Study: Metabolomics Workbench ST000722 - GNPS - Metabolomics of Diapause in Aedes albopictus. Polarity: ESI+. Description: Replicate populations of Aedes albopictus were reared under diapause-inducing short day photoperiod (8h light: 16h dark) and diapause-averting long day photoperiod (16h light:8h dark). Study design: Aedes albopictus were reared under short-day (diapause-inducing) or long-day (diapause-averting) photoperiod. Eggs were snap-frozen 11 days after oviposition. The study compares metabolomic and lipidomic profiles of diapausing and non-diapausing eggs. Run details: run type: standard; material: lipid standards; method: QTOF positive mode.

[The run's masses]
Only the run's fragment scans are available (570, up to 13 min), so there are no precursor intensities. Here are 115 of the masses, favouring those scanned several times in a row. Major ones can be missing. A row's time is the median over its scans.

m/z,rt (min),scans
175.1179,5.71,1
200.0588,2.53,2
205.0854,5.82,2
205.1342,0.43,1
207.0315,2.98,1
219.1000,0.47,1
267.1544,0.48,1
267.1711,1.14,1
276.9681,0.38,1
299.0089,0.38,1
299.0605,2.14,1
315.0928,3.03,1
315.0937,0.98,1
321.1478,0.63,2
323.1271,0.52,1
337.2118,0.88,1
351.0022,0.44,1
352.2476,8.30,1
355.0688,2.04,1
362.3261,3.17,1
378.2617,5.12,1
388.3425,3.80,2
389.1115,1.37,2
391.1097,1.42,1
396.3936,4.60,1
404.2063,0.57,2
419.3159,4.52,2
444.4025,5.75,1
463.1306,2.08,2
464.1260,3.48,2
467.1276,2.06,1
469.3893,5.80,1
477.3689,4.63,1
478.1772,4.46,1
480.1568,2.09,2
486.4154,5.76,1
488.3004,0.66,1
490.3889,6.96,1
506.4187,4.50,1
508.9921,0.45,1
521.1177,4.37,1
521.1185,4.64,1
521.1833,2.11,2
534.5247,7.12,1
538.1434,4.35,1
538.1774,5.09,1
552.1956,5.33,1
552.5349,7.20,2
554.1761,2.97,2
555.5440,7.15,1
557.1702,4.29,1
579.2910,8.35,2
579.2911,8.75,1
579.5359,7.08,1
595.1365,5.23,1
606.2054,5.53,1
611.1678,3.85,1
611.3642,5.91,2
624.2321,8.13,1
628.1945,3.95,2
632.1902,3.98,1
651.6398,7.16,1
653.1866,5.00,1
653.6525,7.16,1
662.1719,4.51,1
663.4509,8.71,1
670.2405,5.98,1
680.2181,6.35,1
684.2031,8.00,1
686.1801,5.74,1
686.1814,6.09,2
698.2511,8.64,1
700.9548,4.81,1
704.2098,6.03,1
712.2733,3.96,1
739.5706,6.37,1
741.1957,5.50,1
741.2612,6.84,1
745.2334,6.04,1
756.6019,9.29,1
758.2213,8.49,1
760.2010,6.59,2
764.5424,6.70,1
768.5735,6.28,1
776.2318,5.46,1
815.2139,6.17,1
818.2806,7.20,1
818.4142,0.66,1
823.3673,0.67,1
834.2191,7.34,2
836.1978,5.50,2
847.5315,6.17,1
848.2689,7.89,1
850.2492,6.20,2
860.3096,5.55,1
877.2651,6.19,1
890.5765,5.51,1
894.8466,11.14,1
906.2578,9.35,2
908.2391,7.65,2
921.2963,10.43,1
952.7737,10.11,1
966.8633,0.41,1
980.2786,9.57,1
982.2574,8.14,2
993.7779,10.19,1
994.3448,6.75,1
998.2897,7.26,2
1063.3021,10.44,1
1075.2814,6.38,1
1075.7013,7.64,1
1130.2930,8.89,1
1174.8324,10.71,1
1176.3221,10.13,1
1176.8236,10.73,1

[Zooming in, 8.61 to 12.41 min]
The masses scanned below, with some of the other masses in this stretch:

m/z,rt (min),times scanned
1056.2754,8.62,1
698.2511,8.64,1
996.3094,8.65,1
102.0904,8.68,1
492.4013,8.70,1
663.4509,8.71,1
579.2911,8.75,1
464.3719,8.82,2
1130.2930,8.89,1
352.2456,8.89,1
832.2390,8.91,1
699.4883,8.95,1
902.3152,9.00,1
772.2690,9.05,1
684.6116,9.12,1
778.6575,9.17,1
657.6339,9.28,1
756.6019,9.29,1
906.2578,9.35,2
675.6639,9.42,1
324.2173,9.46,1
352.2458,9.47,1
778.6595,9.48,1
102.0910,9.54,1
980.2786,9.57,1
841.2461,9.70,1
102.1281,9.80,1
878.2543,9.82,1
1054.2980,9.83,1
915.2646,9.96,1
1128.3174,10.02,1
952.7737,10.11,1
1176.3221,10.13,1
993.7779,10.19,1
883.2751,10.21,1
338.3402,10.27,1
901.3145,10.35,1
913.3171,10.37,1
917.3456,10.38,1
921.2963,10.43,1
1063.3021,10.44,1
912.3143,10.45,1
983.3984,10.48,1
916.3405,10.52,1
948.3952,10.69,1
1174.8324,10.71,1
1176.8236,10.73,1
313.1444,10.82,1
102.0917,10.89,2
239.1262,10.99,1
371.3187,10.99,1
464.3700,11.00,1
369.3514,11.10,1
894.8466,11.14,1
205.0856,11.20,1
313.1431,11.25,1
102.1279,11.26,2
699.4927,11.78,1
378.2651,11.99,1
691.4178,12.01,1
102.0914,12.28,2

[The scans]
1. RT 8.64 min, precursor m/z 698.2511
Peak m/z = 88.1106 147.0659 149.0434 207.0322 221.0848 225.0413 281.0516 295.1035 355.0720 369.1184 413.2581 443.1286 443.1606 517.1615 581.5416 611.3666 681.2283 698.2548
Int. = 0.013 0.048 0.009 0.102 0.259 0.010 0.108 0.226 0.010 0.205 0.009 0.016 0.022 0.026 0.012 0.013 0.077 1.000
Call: Reads as siloxane background ion.

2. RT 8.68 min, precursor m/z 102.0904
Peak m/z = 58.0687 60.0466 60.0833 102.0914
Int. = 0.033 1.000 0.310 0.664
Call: Ion formula probably C5H12NO+.

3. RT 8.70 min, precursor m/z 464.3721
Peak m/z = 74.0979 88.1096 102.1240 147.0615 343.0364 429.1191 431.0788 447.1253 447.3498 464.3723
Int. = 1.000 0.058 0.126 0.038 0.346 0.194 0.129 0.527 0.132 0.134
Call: Ion formula probably C28H50NO4+. This scan alone may not settle the call.

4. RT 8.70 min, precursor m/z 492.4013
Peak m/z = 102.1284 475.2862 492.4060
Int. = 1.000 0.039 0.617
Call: Ion formula probably C30H54NO4+.
Fragment ions:
102.1284 = C6H16N+
492.4060 = C30H54NO4+ precursor

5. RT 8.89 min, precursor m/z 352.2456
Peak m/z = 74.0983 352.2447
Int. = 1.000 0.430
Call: Ion formula C20H34NO4+; adduct and structure open. This scan alone may not settle the call.

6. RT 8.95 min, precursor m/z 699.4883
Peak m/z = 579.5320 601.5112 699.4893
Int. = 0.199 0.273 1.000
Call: Ion formula probably C37H73NaO8P+. This scan alone may not settle the call.

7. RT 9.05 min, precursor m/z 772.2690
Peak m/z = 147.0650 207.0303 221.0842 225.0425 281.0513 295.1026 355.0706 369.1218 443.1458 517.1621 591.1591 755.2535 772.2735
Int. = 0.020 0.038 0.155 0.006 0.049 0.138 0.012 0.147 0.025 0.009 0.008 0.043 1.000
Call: Reads as siloxane background ion.

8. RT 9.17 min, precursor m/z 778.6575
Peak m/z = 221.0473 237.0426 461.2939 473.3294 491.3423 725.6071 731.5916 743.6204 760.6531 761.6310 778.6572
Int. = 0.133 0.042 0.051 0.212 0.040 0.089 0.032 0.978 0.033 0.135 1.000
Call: Mass differences fit NH3 to 761.6310, H2O + NH3 to 743.6204. No formula scored well. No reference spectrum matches.

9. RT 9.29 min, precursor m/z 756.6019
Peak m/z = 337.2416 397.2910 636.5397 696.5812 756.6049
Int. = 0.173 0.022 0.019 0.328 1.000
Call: Mass differences fit C2H4O2 to 696.5812. Tentative formulas, best first: C43H82NO9+, score 0.13. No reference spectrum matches.

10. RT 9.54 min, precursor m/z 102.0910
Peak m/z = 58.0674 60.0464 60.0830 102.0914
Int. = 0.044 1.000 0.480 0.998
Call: Ion formula probably C5H12NO+.

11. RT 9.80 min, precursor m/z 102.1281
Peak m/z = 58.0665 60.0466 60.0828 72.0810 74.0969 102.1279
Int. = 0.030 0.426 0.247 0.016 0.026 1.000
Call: Ion formula probably C6H16N+.

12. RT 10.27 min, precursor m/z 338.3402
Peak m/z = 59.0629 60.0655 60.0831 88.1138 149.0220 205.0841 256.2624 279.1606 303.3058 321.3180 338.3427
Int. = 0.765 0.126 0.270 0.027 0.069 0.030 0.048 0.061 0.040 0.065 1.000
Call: Ion formula probably C22H44NO+. This spectrum alone may not be enough to confirm it.

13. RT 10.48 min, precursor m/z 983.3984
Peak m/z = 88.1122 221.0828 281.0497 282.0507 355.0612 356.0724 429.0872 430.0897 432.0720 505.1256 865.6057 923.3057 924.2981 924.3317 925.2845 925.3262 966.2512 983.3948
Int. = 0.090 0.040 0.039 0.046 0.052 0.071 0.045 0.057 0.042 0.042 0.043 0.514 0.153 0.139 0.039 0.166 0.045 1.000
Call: Mass differences fit C3H9N to 924.3317. Small ions: 88.1122 C5H14N+. No formula scored well. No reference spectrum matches.

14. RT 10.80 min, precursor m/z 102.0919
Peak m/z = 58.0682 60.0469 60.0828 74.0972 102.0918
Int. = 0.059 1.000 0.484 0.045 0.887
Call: Ion formula probably C5H12NO+.

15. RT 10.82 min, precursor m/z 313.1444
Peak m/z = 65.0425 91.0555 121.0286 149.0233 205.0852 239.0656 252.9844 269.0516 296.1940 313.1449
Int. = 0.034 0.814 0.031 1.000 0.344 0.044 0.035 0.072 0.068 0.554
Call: Likely Benzyl butyl phthalate, CCCCOC(=O)c1ccccc1C(=O)OCc1ccccc1 or a close isomer (C19H20O4, [M+H]+). Likely class: Benzene and substituted derivatives.
Structure candidates for C19H20O4 [M+H]+, most likely first:
45% Benzyl butyl phthalate, CCCCOC(=O)c1ccccc1C(=O)OCc1ccccc1
55% other
Fragment ions:
91.0555 = C7H7+
149.0233 = C8H5O3+
205.0852 = C12H13O3+
313.1449 = C19H21O4+ precursor

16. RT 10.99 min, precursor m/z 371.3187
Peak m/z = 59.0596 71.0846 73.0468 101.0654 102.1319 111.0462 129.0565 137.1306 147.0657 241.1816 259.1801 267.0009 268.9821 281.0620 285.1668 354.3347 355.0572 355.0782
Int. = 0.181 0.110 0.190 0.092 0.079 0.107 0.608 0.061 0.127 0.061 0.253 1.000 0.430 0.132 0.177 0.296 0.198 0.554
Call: Small ions: 71.0846 C5H11+, 59.0596 C2H7N2+. No formula scored well. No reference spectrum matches.

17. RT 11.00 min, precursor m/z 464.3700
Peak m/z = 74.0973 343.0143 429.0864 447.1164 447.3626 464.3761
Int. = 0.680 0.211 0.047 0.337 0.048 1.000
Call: Ion formula probably C28H50NO4+. This scan alone may not settle the call.
Fragment ions:
74.0973 = C4H12N+
464.3761 = C28H50NO4+ precursor

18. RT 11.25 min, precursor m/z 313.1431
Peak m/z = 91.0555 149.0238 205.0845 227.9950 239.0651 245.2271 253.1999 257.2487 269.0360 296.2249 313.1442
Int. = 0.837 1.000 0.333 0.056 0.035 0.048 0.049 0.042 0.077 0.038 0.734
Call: Likely Benzyl butyl phthalate, CCCCOC(=O)c1ccccc1C(=O)OCc1ccccc1 or a close isomer (C19H20O4, [M+H]+). Likely class: Benzene and substituted derivatives.
Structure candidates for C19H20O4 [M+H]+, most likely first:
44% Benzyl butyl phthalate, CCCCOC(=O)c1ccccc1C(=O)OCc1ccccc1
56% other
Fragment ions:
91.0555 = C7H7+
149.0238 = C8H5O3+
205.0845 = C12H13O3+
313.1442 = C19H21O4+ precursor

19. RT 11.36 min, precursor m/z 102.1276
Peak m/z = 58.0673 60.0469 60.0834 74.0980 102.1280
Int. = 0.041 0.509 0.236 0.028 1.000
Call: Ion formula probably C6H16N+.

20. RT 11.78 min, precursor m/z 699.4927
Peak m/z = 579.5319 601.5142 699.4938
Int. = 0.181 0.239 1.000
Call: C37H73NaO8P+; most likely C37H73O8P as [M+Na]+. No structure assigned. Likely class: Glycerophospholipids. This scan alone may not settle the call.
Fragment ions:
579.5319 = C35H72NaO4+
601.5142 = C37H70NaO4+ (H3PO4 lost)
699.4938 = C37H73NaO8P+ precursor

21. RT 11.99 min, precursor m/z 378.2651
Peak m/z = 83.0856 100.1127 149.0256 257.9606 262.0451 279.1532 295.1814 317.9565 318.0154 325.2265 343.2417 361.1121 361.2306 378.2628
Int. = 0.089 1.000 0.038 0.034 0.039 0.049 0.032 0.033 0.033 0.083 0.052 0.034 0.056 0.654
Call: Small ions: 100.1127 C6H14N+, 83.0856 C6H11+. Tentative formulas, best first: C22H36NO4+, score 0.19. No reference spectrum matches.

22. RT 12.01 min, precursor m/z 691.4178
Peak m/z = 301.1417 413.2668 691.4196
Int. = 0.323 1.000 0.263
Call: Ion formula probably C40H60NaO8+. This scan alone may not settle the call.

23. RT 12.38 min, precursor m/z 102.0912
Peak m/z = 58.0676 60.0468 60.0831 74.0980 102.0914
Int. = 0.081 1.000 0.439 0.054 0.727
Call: Ion formula probably C5H12NO+.

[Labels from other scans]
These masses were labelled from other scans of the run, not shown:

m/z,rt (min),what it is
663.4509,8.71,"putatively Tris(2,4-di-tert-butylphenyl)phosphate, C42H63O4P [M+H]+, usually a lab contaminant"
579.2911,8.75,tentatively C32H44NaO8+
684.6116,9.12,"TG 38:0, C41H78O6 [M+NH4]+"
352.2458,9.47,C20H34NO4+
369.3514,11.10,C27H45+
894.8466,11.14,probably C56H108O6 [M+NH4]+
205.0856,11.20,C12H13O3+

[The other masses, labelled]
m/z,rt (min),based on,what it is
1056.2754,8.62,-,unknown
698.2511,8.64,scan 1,probably a siloxane background ion
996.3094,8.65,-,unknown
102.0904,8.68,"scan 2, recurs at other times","tentatively C5H12NO+ (perhaps background, or a peak's tail)"
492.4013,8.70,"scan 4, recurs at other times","tentatively C30H54NO4+ (perhaps background, or a peak's tail)"
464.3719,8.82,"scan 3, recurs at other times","tentatively C28H50NO4+ (perhaps background, or a peak's tail)"
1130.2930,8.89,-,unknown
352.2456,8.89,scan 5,probably C20H34NO4+
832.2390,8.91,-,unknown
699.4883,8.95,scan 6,tentatively C37H73NaO8P+
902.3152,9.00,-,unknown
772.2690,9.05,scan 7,probably a siloxane background ion
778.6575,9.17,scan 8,unknown
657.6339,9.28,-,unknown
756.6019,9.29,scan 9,unknown
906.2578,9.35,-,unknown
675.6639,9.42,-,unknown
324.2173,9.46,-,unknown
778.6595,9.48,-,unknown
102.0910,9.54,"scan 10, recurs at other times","tentatively C5H12NO+ (perhaps background, or a peak's tail)"
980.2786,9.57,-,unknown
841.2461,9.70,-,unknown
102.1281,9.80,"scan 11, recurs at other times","tentatively C6H16N+ (perhaps background, or a peak's tail)"
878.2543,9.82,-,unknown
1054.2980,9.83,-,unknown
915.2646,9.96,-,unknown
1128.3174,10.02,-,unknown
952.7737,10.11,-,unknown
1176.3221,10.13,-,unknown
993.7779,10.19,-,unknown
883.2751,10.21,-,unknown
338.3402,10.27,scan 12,tentatively C22H44NO+
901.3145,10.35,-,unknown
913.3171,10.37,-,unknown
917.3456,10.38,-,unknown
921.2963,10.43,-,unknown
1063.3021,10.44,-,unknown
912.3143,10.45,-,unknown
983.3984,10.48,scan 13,unknown
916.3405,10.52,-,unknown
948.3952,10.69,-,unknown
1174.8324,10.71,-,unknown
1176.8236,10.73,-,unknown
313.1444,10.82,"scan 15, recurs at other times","likely Benzyl butyl phthalate or an isomer, C19H20O4 [M+H]+, usually a lab contaminant (perhaps background, or a peak's tail)"
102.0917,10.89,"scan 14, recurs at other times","tentatively C5H12NO+ (perhaps background, or a peak's tail)"
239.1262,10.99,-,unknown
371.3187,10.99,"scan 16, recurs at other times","unknown (perhaps background, or a peak's tail)"
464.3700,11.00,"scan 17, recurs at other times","tentatively C28H50NO4+ (perhaps background, or a peak's tail)"
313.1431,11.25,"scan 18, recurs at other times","likely Benzyl butyl phthalate or an isomer, C19H20O4 [M+H]+, usually a lab contaminant (perhaps background, or a peak's tail)"
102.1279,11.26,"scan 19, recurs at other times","tentatively C6H16N+ (perhaps background, or a peak's tail)"
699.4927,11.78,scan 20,probably C37H73O8P [M+Na]+
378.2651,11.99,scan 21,unknown
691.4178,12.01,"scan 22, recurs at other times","tentatively C40H60NaO8+ (perhaps background, or a peak's tail)"
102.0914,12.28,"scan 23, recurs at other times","tentatively C5H12NO+ (perhaps background, or a peak's tail)"